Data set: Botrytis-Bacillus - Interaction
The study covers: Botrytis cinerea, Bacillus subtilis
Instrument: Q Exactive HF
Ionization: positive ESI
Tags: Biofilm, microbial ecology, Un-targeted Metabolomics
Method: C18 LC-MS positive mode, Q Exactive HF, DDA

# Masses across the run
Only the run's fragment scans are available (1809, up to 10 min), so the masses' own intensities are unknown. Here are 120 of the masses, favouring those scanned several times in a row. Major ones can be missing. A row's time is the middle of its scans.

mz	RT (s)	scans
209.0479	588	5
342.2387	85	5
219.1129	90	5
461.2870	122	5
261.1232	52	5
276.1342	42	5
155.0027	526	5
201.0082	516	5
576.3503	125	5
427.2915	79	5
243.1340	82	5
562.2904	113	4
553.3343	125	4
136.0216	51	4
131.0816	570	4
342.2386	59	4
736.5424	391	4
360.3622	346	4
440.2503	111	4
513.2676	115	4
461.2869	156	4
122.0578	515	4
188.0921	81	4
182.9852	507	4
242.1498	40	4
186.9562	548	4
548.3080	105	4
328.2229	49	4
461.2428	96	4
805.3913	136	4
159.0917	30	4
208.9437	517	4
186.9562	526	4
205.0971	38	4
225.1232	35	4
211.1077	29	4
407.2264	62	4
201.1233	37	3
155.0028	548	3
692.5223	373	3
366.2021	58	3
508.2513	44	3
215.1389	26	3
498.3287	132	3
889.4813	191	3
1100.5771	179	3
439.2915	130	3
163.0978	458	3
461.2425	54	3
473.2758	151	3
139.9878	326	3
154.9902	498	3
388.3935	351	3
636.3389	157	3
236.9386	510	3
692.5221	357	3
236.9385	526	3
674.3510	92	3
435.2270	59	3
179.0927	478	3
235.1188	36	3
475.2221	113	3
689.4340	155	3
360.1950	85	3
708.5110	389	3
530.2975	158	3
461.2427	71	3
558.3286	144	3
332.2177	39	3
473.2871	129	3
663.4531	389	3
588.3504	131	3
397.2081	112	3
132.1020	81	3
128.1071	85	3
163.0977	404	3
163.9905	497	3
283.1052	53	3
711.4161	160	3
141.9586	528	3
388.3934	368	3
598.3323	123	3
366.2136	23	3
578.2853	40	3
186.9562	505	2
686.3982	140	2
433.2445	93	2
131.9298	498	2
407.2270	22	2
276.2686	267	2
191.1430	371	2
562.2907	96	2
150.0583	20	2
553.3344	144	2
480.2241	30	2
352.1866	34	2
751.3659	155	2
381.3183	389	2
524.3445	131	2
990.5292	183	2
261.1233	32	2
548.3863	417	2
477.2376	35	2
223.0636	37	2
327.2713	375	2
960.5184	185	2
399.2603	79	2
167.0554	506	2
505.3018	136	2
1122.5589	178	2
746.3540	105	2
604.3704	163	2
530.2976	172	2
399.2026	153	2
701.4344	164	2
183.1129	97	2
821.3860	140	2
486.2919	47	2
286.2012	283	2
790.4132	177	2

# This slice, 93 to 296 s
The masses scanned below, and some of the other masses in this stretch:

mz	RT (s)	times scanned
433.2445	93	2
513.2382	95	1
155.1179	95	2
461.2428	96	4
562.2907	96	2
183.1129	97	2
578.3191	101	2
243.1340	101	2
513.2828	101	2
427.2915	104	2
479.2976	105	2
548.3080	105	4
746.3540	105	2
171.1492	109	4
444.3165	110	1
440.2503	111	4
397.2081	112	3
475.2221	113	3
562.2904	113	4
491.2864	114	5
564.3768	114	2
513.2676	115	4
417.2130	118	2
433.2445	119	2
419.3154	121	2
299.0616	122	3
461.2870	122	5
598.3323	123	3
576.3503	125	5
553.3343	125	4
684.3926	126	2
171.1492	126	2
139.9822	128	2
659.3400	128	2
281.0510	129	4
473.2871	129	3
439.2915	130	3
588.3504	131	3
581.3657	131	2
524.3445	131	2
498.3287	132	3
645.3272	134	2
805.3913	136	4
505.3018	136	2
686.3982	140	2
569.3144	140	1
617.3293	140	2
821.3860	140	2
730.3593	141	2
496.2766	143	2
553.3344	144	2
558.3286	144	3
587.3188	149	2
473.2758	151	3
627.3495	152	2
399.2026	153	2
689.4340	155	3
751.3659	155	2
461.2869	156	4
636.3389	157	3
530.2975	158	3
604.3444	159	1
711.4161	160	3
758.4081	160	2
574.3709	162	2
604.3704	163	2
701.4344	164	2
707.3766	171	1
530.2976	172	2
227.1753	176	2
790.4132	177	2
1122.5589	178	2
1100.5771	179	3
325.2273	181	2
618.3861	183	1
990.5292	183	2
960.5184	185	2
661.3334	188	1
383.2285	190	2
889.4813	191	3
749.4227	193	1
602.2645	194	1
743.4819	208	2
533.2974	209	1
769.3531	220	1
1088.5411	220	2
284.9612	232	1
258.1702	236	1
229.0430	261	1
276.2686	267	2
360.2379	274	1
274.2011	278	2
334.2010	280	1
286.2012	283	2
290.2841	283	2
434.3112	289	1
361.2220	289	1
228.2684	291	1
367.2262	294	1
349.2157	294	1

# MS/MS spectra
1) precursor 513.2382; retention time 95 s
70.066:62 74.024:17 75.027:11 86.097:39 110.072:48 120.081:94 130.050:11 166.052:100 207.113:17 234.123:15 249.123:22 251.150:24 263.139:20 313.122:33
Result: Likely formula C23H36N4O7S ([M+H]+, ion C23H37N4O7S+). Estimated probability 0.89. Likely class: Polypeptides. This scan alone may not settle the call.
Peak formulas, by exact mass: 70.066 C4H8N+ | 74.024 C2H4NO2+ | 75.027 C3H7S+ | 86.097 C5H12N+ | 110.072 C5H8N3+ | 120.081 C8H10N+ | 130.050 C5H8NO3+ | 207.113 C11H15N2O2+ | 234.123 C12H16N3O2+ | 249.123 C13H17N2O3+ | 263.139 C14H19N2O3+ | 313.122 C14H21N2O4S+
Chance of each structure for C23H36N4O7S [M+H]+: CC(C)CC(N)C(=O)NC(CO)C(=O)NC(Cc1ccccc1)C(=O)NC(CCS(C)=O)C(=O)O (in silico): 7% | CCC(C)C(N)C(=O)NC(CO)C(=O)NC(Cc1ccccc1)C(=O)NC(CCS(C)=O)C(=O)O (in silico): 6% | not listed: 87%

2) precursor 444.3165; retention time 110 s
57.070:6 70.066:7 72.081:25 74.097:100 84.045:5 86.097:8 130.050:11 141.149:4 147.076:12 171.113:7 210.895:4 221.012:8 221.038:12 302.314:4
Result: Best ion formula, uncertain: C21H42N5O5+. Another ion of the same compound would help confirm this. Estimated probability 0.57.
Peak formulas, by exact mass: 57.070 C4H9+ | 70.066 C4H8N+ | 72.081 C4H10N+ | 74.097 C4H12N+ | 84.045 C4H6NO+ | 86.097 C5H12N+ | 130.050 C5H8NO3+ | 147.076 C5H11N2O3+ | 171.113 C8H15N2O2+

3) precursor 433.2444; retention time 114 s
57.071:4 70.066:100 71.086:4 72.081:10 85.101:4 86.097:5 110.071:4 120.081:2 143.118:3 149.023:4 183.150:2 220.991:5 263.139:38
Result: [M+H]+ of C22H32N4O5; a weak lead is CC(N)C(=O)NC(C(=O)N1CCCC1C(=O)NC(Cc1ccccc1)C(=O)O)C(C)C or something close to it. Estimated probability 0.52.
Peak formulas, by exact mass: 70.066 C4H8N+ | 71.086 C5H11+ | 72.081 C4H10N+ | 85.101 C6H13+ | 86.097 C5H12N+ | 263.139 C14H19N2O3+
Chance of each structure for C22H32N4O5 [M+H]+: CC(N)C(=O)NC(C(=O)N1CCCC1C(=O)NC(Cc1ccccc1)C(=O)O)C(C)C: 25% | CCC(C)C(NC(=O)CN)C(=O)N1CCCC1C(=O)NC(Cc1ccccc1)C(=O)O (in silico): 4% | not listed: 71%

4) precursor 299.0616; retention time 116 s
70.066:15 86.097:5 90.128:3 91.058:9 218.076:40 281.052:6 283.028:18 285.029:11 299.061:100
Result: Precursor loses H2O to 281.052. By mass alone: 86.097 C5H12N+. Formula: undetermined. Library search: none.

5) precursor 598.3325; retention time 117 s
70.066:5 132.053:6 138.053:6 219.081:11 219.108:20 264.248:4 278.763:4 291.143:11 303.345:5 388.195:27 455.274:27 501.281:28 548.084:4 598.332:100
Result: Likely formula C28H45N7O6 ([M+Na]+, ion C28H45N7NaO6+). This scan alone may not settle the call. Estimated probability 0.92.
Peak formulas, by exact mass: 70.066 C4H8N+ | 291.143 C12H20N4NaO3+ | 455.274 C22H36N6NaO3+ | 501.281 C23H38N6NaO5+ (loss of C5H7NO) | 598.332 C28H45N7NaO6+ precursor

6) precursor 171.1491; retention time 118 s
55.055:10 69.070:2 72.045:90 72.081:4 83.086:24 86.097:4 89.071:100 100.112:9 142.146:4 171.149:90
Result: Likely formula C9H18N2O ([M+H]+, ion C9H19N2O+). Estimated probability 0.89.
Peak formulas, by exact mass: 55.055 C4H7+ | 72.045 C3H6NO+ (loss of C6H13N) | 83.086 C6H11+ (loss of C3H8N2O) | 86.097 C5H12N+ (loss of C4H7NO) | 89.071 C3H9N2O+ (loss of C6H10) | 100.112 C6H14N+ (loss of C3H5NO) | 171.149 C9H19N2O+ precursor
Chance of each structure for C9H18N2O [M+H]+: 3-Cyclohexyl-1,1-dimethylurea, CN(C)C(=O)NC1CCCCC1: 28% | not listed: 72%

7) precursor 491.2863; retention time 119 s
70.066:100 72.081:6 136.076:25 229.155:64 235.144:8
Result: Best ion formula, uncertain: C25H39N4O6+. Estimated probability 0.89.
Peak formulas, by exact mass: 70.066 C4H8N+ | 72.081 C4H10N+ | 136.076 C8H10NO+ | 229.155 C11H21N2O3+ | 235.144 C13H19N2O2+

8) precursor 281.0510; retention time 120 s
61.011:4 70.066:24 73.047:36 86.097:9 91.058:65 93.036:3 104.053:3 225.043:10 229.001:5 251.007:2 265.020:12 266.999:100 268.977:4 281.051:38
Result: Likely siloxane background ion. Estimated probability 0.95.

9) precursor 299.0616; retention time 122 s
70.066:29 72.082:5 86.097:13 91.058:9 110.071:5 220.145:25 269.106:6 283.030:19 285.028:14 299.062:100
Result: By mass alone: 110.071 C5H8N3+, 86.097 C5H12N+. Commonly read as 110.071 (histidine immonium), 86.097 (leucine or isoleucine immonium), though other structures fit. Formula: undetermined. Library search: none.

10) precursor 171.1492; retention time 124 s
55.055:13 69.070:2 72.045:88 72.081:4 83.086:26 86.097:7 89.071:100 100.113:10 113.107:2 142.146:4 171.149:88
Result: Likely formula C9H18N2O ([M+H]+, ion C9H19N2O+). Estimated probability 0.89.
Peak formulas, by exact mass: 55.055 C4H7+ | 72.045 C3H6NO+ (loss of C6H13N) | 72.081 C4H10N+ (loss of C5H9NO) | 83.086 C6H11+ (loss of C3H8N2O) | 86.097 C5H12N+ (loss of C4H7NO) | 89.071 C3H9N2O+ (loss of C6H10) | 100.113 C6H14N+ (loss of C3H5NO) | 171.149 C9H19N2O+ precursor
Chance of each structure for C9H18N2O [M+H]+: 3-Cyclohexyl-1,1-dimethylurea, CN(C)C(=O)NC1CCCCC1: 28% | not listed: 72%

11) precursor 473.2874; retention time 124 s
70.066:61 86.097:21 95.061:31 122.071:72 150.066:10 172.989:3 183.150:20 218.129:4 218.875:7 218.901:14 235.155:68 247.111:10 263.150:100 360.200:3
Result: By mass alone: 122.071 C6H8N3+, 95.061 C5H7N2+, 86.097 C5H12N+. Commonly read as 86.097 (leucine or isoleucine immonium), though other structures fit. Formula: undetermined. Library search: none.

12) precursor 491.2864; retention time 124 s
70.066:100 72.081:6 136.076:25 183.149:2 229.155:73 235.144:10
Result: Best ion formula, uncertain: C25H39N4O6+. Estimated probability 0.89.
Peak formulas, by exact mass: 70.066 C4H8N+ | 72.081 C4H10N+ | 136.076 C8H10NO+ | 229.155 C11H21N2O3+ | 235.144 C13H19N2O2+

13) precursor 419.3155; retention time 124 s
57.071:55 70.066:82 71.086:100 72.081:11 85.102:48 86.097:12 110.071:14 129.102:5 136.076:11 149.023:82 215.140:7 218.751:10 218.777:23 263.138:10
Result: By mass alone: 149.023 C8H5O3+, 136.076 C8H10NO+, 129.102 C6H13N2O+, 110.071 C5H8N3+, 86.097 C5H12N+, 85.102 C6H13+, 72.081 C4H10N+. Commonly read as 149.023 (phthalate), though other structures fit. Formula: undetermined. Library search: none.

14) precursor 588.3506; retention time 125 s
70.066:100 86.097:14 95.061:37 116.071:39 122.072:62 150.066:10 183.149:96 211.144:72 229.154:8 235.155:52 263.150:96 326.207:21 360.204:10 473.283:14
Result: Likely formula C29H45N7O6 ([M+H]+, ion C29H46N7O6+). Estimated probability 0.70.
Peak formulas, by exact mass: 70.066 C4H8N+ | 86.097 C5H12N+ | 95.061 C5H7N2+ | 116.071 C5H10NO2+ | 122.072 C6H8N3+ | 150.066 C7H8N3O+ | 183.149 C10H19N2O+ | 211.144 C11H19N2O2+ | 229.154 C11H21N2O3+ | 263.150 C13H19N4O2+ | 326.207 C16H28N3O4+ | 360.204 C18H26N5O3+

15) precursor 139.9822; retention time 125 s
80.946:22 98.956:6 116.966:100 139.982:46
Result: Likely inorganic or metal-containing ion. Estimated probability 0.65.

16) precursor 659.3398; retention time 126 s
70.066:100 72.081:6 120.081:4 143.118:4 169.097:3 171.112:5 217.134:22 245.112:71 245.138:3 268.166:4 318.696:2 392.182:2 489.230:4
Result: Likely CC(NC(=O)C(N)C(C)C)C(=O)N1CCCC1C(=O)NC(Cc1ccccc1)C(=O)N1CCCC1C(=O)NC(CCC(=O)O)C(=O)O or a close isomer (C32H46N6O9, [M+H]+). Estimated probability 0.74.
Peak formulas, by exact mass: 70.066 C4H8N+ | 72.081 C4H10N+ | 143.118 C7H15N2O+ | 217.134 C13H17N2O+ | 245.112 C8H15N5O4+• | 268.166 C13H22N3O3+ | 489.230 C19H33N6O9+

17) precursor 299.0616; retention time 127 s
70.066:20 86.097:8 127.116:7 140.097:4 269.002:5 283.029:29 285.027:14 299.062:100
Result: By mass alone: 86.097 C5H12N+, 70.066 C4H8N+. Commonly read as 86.097 (leucine or isoleucine immonium), 70.066 (proline immonium), though other structures fit. Formula: undetermined. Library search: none.

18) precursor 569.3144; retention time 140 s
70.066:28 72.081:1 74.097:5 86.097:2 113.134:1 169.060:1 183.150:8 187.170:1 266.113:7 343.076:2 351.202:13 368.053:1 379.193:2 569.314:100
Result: By mass alone: 86.097 C5H12N+, 74.097 C4H12N+, 72.081 C4H10N+. Formula: undetermined. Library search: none.

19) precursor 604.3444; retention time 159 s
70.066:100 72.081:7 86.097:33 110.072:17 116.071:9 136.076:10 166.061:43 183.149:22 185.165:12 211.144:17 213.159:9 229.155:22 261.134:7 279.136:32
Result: Likely formula C29H45N7O7 ([M+H]+, ion C29H46N7O7+). Estimated probability 0.92. Likely class: Polypeptides.
Peak formulas, by exact mass: 70.066 C4H8N+ | 72.081 C4H10N+ | 86.097 C5H12N+ | 110.072 C5H8N3+ | 116.071 C5H10NO2+ | 136.076 C8H10NO+ | 166.061 C7H8N3O2+ | 183.149 C10H19N2O+ | 185.165 C10H21N2O+ | 211.144 C11H19N2O2+ | 213.159 C11H21N2O2+ | 229.155 C11H21N2O3+ | 279.136 C15H15N6+

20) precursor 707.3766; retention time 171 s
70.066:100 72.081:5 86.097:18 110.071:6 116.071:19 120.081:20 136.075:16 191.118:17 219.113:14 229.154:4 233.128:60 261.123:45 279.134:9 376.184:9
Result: Best ion formula, uncertain: C37H51N6O8+. Estimated probability 0.56.
Peak formulas, by exact mass: 70.066 C4H8N+ | 72.081 C4H10N+ | 86.097 C5H12N+ | 110.071 C5H8N3+ | 116.071 C5H10NO2+ | 120.081 C8H10N+ | 136.075 C8H10NO+ | 191.118 C11H15N2O+ | 219.113 C12H15N2O2+ | 229.154 C11H21N2O3+ | 233.128 C13H17N2O2+ | 261.123 C12H15N5O2+• | 279.134 C14H19N2O4+ | 376.184 C14H26N5O7+

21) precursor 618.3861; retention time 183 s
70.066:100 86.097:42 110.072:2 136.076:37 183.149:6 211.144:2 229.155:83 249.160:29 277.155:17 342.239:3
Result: Ion formula C32H52N5O7+; adduct and structure open. Estimated probability 1.00. Likely class: Polypeptides.
Peak formulas, by exact mass: 70.066 C4H8N+ | 86.097 C5H12N+ | 136.076 C8H10NO+ | 183.149 C10H19N2O+ | 229.155 C11H21N2O3+ | 249.160 C14H21N2O2+ | 277.155 C15H21N2O3+

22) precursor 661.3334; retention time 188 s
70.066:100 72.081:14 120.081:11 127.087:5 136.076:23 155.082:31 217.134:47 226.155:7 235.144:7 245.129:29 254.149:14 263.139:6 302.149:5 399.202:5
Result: Likely formula C35H44N6O7 ([M+H]+, ion C35H45N6O7+). Estimated probability 0.99.
Peak formulas, by exact mass: 70.066 C4H8N+ | 72.081 C4H10N+ | 120.081 C8H10N+ | 127.087 C6H11N2O+ | 136.076 C8H10NO+ | 155.082 C7H11N2O2+ | 217.134 C13H17N2O+ | 226.155 C11H20N3O2+ | 235.144 C13H19N2O2+ | 245.129 C14H17N2O2+ | 254.149 C12H20N3O3+ | 263.139 C14H19N2O3+
Chance of each structure for C35H44N6O7 [M+H]+: CC(C)C1NC(=O)CNC(=O)C2CCCN2C(=O)C(Cc2ccccc2)NC(=O)C2CCCN2C(=O)C(Cc2ccc(O)cc2)NC1=O (in silico): 13% | not listed: 87%

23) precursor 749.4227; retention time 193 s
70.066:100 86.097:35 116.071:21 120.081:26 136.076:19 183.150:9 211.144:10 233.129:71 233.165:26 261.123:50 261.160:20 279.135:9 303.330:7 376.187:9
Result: Ion formula C40H57N6O8+; adduct and structure open. Estimated probability 0.98. Likely class: Polypeptides.
Peak formulas, by exact mass: 70.066 C4H8N+ | 86.097 C5H12N+ | 116.071 C5H10NO2+ | 120.081 C8H10N+ | 136.076 C8H10NO+ | 183.150 C10H19N2O+ | 211.144 C11H19N2O2+ | 233.129 C13H17N2O2+ | 233.165 C14H21N2O+ | 261.123 C14H17N2O3+ | 261.160 C15H21N2O2+ | 279.135 C14H19N2O4+ | 376.187 C19H26N3O5+

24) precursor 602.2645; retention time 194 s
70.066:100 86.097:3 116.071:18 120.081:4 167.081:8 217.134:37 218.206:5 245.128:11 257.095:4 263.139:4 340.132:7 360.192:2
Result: Likely formula C29H39N5O7S ([M+H]+, ion C29H40N5O7S+). Estimated probability 0.99.
Peak formulas, by exact mass: 70.066 C4H8N+ | 116.071 C5H10NO2+ | 167.081 C8H11N2O2+ | 217.134 C13H17N2O+ | 245.128 C14H17N2O2+ | 263.139 C14H19N2O3+ | 340.132 C15H22N3O4S+
Chance of each structure for C29H39N5O7S [M+H]+: CSCCC(NC(=O)C1CCC(=O)N1)C(=O)N1CCCC1C(=O)NC(Cc1ccccc1)C(=O)N1CCCC1C(=O)O (in silico): 21% | not listed: 79%

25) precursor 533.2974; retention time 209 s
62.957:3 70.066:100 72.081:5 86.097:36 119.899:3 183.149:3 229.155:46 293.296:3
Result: Ion formula C27H41N4O7+; adduct and structure open. Estimated probability 0.99.
Peak formulas, by exact mass: 70.066 C4H8N+ | 72.081 C4H10N+ | 86.097 C5H12N+ | 229.155 C11H21N2O3+

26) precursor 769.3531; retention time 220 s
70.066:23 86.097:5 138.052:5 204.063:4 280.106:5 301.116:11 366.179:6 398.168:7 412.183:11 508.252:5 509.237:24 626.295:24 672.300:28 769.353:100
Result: Likely formula C39H50N6O9 ([M+Na]+, ion C39H50N6NaO9+). Estimated probability 0.95. Likely class: Polypeptides.
Peak formulas, by exact mass: 70.066 C4H8N+ | 86.097 C5H12N+ | 138.052 C5H9NNaO2+ | 204.063 C9H11NNaO3+ | 280.106 C14H15N3NaO2+ | 398.168 C16H24N5O7+ | 412.183 C17H26N5O7+ | 626.295 C33H41N5NaO6+ | 672.300 C34H43N5NaO8+ (loss of C5H7NO) | 769.353 C39H50N6NaO9+ precursor

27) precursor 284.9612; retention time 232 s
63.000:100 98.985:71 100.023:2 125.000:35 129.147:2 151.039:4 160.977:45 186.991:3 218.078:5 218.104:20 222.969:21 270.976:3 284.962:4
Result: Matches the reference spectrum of Tris(2-chloroethyl) phosphate. Formula C6H12Cl3O4P, ion [M+H]+, structure C(CCl)OP(=O)(OCCCl)OCCCl. Class: Organic acids and derivatives > Organic phosphoric acids and derivatives.

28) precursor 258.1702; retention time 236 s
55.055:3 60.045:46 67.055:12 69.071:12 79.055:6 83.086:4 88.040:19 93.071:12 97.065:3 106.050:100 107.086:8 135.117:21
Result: Ion formula C13H24NO4+; adduct and structure open. Estimated probability 1.00.
Peak formulas, by exact mass: 60.045 C2H6NO+ | 67.055 C5H7+ | 69.071 C5H9+ | 79.055 C6H7+ | 88.040 C3H6NO2+ | 93.071 C7H9+ | 106.050 C3H8NO3+ | 107.086 C8H11+ | 135.117 C10H15+

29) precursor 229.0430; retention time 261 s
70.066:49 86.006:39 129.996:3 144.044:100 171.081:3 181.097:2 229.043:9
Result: [M+H]+ of C12H8N2OS, probably Indothiazinone, O=C(c1nccs1)c1c[nH]c2ccccc12. Estimated probability 0.79.
Peak formulas, by exact mass: 86.006 C3H4NS+ | 144.044 C9H6NO+ (*C(=O)c1c[nH]c2ccccc12) | 229.043 C12H9N2OS+ precursor
Chance of each structure for C12H8N2OS [M+H]+: Indothiazinone, O=C(c1nccs1)c1c[nH]c2ccccc12: 79% | not listed: 21%

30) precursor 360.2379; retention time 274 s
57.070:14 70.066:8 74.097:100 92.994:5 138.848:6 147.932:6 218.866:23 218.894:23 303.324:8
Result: Tentative formulas, best first: C18H34NO6+, score 0.56. If right, neutral C18H33NO6, [M+H]+. If C18H34NO6+: fragment formulas: 74.097 C4H12N+, 70.066 C4H8N+, 57.070 C4H9+. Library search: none.

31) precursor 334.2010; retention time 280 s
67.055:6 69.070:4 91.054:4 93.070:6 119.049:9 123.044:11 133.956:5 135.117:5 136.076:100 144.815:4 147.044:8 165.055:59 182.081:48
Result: Likely formula C19H27NO4 ([M+H]+, ion C19H28NO4+). Estimated probability 0.98.
Peak formulas, by exact mass: 67.055 C5H7+ | 69.070 C5H9+ | 91.054 C7H7+ | 93.070 C7H9+ | 119.049 C8H7O+ | 123.044 C7H7O2+ | 135.117 C10H15+ | 136.076 C8H10NO+ | 147.044 C9H7O2+ | 165.055 C9H9O3+ | 182.081 C9H12NO3+

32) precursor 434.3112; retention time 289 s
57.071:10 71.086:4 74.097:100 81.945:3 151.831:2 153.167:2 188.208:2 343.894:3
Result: Ion formula C22H44NO7+; adduct and structure open. Estimated probability 0.94.
Peak formulas, by exact mass: 57.071 C4H9+ | 74.097 C4H12N+
Chance of each structure: Agaric Acid, CCCCCCCCCCCCCCCCC(C(=O)O)C(O)(CC(=O)O)C(=O)O as [M+NH4]+: 9% | CCCCCCCCCCCCCCCC(=O)NC(=O)C(O)C(O)C(O)C(O)CO as [M+H]+: 3% | not listed: 88%

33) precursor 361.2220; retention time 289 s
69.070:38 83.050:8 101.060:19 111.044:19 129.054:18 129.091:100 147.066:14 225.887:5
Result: Likely formula C18H32O7 ([M+H]+, ion C18H33O7+). Estimated probability 0.70.
Peak formulas, by exact mass: 69.070 C5H9+ | 83.050 C5H7O+ | 101.060 C5H9O2+ | 111.044 C6H7O2+ | 129.054 C6H9O3+ | 129.091 C7H13O2+ | 147.066 C6H11O4+
Chance of each structure for C18H32O7 [M+H]+: CC(=O)OCC(C)(C)COC(=O)CCCCC(=O)OCC(C)(C)CO (in silico): 11% | not listed: 89%

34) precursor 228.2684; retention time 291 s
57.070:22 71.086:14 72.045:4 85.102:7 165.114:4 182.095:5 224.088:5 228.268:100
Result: Ion formula C15H34N+; adduct and structure open. Estimated probability 1.00. Likely class: Organonitrogen compounds.
Peak formulas, by exact mass: 57.070 C4H9+ | 71.086 C5H11+ | 85.102 C6H13+ | 228.268 C15H34N+ precursor

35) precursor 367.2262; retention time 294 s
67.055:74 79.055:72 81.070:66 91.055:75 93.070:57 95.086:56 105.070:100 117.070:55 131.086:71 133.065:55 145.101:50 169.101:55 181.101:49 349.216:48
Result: Ion formula C24H31O3+; adduct and structure open. Estimated probability 1.00.
Peak formulas, by exact mass: 67.055 C5H7+ | 79.055 C6H7+ | 81.070 C6H9+ | 91.055 C7H7+ | 93.070 C7H9+ | 95.086 C7H11+ | 105.070 C8H9+ | 117.070 C9H9+ | 131.086 C10H11+ | 133.065 C9H9O+ | 145.101 C11H13+ | 169.101 C13H13+ | 181.101 C14H13+ | 349.216 C24H29O2+ (loss of H2O)

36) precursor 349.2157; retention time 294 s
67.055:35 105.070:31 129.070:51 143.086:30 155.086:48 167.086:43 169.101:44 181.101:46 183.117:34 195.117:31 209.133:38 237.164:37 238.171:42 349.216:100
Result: Ion formula C24H29O2+; adduct and structure open. Estimated probability 0.99.
Peak formulas, by exact mass: 67.055 C5H7+ | 105.070 C8H9+ | 129.070 C10H9+ | 143.086 C11H11+ | 155.086 C12H11+ | 167.086 C13H11+ | 169.101 C13H13+ | 181.101 C14H13+ | 183.117 C14H15+ | 195.117 C15H15+ | 209.133 C16H17+ | 237.164 C18H21+ | 238.171 C18H22+• | 349.216 C24H29O2+ precursor

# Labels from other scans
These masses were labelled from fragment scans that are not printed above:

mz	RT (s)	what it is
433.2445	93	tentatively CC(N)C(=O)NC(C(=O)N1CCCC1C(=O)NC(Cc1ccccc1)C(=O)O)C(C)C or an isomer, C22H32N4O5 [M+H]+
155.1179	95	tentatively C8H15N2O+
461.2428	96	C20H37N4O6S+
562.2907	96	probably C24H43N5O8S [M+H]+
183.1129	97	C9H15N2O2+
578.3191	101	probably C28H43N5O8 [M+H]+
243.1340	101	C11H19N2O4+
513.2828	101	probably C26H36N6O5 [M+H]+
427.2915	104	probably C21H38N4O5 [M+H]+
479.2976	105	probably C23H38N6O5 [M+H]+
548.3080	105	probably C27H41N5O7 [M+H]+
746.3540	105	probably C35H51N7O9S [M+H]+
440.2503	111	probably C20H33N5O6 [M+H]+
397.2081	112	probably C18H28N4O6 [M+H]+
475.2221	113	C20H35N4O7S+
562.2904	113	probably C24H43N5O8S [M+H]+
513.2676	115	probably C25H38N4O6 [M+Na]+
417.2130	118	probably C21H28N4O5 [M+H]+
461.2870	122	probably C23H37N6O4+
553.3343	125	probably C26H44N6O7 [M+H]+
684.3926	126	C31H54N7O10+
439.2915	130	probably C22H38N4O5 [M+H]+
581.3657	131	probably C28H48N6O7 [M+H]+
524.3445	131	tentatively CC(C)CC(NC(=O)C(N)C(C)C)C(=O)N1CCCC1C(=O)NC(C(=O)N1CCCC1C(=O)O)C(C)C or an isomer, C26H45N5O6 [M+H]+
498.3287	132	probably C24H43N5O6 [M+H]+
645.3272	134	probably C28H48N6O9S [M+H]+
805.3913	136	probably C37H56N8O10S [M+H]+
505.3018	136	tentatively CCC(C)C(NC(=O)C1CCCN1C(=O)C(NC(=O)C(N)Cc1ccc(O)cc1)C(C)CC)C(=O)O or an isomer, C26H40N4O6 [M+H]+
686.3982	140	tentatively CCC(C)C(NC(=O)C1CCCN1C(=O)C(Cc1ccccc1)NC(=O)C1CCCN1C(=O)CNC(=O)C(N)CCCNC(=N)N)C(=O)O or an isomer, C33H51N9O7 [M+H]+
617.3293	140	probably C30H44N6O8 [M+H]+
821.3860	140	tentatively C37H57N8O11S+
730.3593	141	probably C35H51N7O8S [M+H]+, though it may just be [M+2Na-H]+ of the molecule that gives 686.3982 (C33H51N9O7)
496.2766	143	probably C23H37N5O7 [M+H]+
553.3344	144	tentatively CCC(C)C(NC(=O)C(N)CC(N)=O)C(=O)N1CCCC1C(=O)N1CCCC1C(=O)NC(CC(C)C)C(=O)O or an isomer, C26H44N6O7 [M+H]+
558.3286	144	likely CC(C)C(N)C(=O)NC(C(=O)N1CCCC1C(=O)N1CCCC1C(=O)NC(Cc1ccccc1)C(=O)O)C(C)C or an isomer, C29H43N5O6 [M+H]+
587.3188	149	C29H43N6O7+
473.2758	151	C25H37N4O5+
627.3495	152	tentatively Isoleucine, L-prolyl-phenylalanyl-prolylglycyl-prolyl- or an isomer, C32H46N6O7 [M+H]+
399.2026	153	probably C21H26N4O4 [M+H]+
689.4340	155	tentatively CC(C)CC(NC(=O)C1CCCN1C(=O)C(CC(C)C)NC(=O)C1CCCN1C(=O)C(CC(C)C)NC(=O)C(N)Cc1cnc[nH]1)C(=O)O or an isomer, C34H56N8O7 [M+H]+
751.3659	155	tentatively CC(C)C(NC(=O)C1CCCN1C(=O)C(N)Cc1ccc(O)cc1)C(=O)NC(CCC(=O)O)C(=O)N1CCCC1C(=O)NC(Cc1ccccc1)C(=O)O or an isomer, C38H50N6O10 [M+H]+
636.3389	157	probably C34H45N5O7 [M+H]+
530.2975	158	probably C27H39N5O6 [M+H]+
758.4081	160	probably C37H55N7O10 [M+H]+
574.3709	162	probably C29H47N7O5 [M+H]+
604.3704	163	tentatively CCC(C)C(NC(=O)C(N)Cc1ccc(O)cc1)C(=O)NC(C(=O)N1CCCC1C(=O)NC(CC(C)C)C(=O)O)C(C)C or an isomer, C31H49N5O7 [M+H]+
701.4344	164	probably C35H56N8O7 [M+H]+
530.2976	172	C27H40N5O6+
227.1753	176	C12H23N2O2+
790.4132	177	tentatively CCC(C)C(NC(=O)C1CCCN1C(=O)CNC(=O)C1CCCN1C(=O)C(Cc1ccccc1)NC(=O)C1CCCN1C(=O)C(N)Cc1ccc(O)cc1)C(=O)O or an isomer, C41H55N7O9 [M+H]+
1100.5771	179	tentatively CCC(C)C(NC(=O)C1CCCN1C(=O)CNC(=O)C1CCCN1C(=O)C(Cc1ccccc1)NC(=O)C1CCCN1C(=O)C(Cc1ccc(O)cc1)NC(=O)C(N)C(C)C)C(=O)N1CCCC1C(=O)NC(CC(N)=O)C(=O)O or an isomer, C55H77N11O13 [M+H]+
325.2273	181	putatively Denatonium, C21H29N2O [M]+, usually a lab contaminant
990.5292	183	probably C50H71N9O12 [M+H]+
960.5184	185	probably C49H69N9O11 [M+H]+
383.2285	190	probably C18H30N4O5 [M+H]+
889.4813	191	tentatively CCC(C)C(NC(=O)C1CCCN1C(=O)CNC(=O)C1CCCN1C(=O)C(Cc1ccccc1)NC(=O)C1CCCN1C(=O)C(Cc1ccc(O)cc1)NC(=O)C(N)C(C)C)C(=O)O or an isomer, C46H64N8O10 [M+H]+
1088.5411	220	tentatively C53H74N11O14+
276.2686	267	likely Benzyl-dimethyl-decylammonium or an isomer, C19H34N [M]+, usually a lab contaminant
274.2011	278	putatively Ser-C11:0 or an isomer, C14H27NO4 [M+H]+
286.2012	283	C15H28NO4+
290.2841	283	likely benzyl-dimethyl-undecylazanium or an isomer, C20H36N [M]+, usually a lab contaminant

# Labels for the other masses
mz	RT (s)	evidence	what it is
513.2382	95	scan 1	probably C23H36N4O7S [M+H]+
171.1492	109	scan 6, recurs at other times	probably C9H18N2O [M+H]+ (perhaps background, or a peak's tail)
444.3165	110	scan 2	tentatively C21H42N5O5+
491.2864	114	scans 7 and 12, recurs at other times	tentatively C25H39N4O6+ (perhaps background, or a peak's tail)
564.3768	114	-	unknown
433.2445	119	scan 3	tentatively CC(N)C(=O)NC(C(=O)N1CCCC1C(=O)NC(Cc1ccccc1)C(=O)O)C(C)C or an isomer, C22H32N4O5 [M+H]+
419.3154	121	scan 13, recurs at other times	unknown (perhaps background, or a peak's tail)
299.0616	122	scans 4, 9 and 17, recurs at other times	unknown (perhaps background, or a peak's tail)
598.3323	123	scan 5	probably C28H45N7O6 [M+Na]+
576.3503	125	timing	probably [M+H]+ of the molecule that gives 598.3323 (C28H45N7O6)
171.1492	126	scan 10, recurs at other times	probably C9H18N2O [M+H]+ (perhaps background, or a peak's tail)
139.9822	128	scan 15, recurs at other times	probably an inorganic or metal-containing ion (perhaps background, or a peak's tail)
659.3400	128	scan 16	likely CC(NC(=O)C(N)C(C)C)C(=O)N1CCCC1C(=O)NC(Cc1ccccc1)C(=O)N1CCCC1C(=O)NC(CCC(=O)O)C(=O)O or an isomer, C32H46N6O9 [M+H]+
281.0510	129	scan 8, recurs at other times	probably a siloxane background ion (perhaps background, or a peak's tail)
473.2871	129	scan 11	unknown
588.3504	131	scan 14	probably C29H45N7O6 [M+H]+
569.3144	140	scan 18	unknown
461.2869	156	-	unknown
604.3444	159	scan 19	probably C29H45N7O7 [M+H]+
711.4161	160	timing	probably [M+Na]+ of the molecule that gives 689.4340 (C34H56N8O7)
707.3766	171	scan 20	tentatively C37H51N6O8+
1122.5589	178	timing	probably [M+Na]+ of the molecule that gives 1100.5771 (C55H77N11O13)
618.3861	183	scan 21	C32H52N5O7+
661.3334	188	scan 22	probably C35H44N6O7 [M+H]+
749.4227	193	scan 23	C40H57N6O8+
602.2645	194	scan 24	probably C29H39N5O7S [M+H]+
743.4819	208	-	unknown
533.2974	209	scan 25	C27H41N4O7+
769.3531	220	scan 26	probably C39H50N6O9 [M+Na]+
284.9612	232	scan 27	putatively Tris(2-chloroethyl) phosphate, C6H12Cl3O4P [M+H]+, usually a lab contaminant
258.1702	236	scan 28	C13H24NO4+
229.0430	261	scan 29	likely Indothiazinone, C12H8N2OS [M+H]+
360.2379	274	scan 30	unknown
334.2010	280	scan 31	probably C19H27NO4 [M+H]+
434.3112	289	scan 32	C22H44NO7+
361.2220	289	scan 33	probably C18H32O7 [M+H]+
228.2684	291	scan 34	C15H34N+
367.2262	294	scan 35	C24H31O3+
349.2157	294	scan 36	C24H29O2+

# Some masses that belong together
- At 123 s, 2 masses probably come from one molecule, C28H45N7O6: 598.3323 [M+Na]+ and 576.3503 [M+H]+.
- At 155 s, 2 masses probably come from one molecule, tentatively CC(C)CC(NC(=O)C1CCCN1C(=O)C(CC(C)C)NC(=O)C1CCCN1C(=O)C(CC(C)C)NC(=O)C(N)Cc1cnc[nH]1)C(=O)O or an isomer (C34H56N8O7): 689.4340 [M+H]+ and 711.4161 [M+Na]+.
- At 179 s, 2 masses probably come from one molecule, tentatively CCC(C)C(NC(=O)C1CCCN1C(=O)CNC(=O)C1CCCN1C(=O)C(Cc1ccccc1)NC(=O)C1CCCN1C(=O)C(Cc1ccc(O)cc1)NC(=O)C(N)C(C)C)C(=O)N1CCCC1C(=O)NC(CC(N)=O)C(=O)O or an isomer (C55H77N11O13): 1100.5771 [M+H]+ and 1122.5589 [M+Na]+.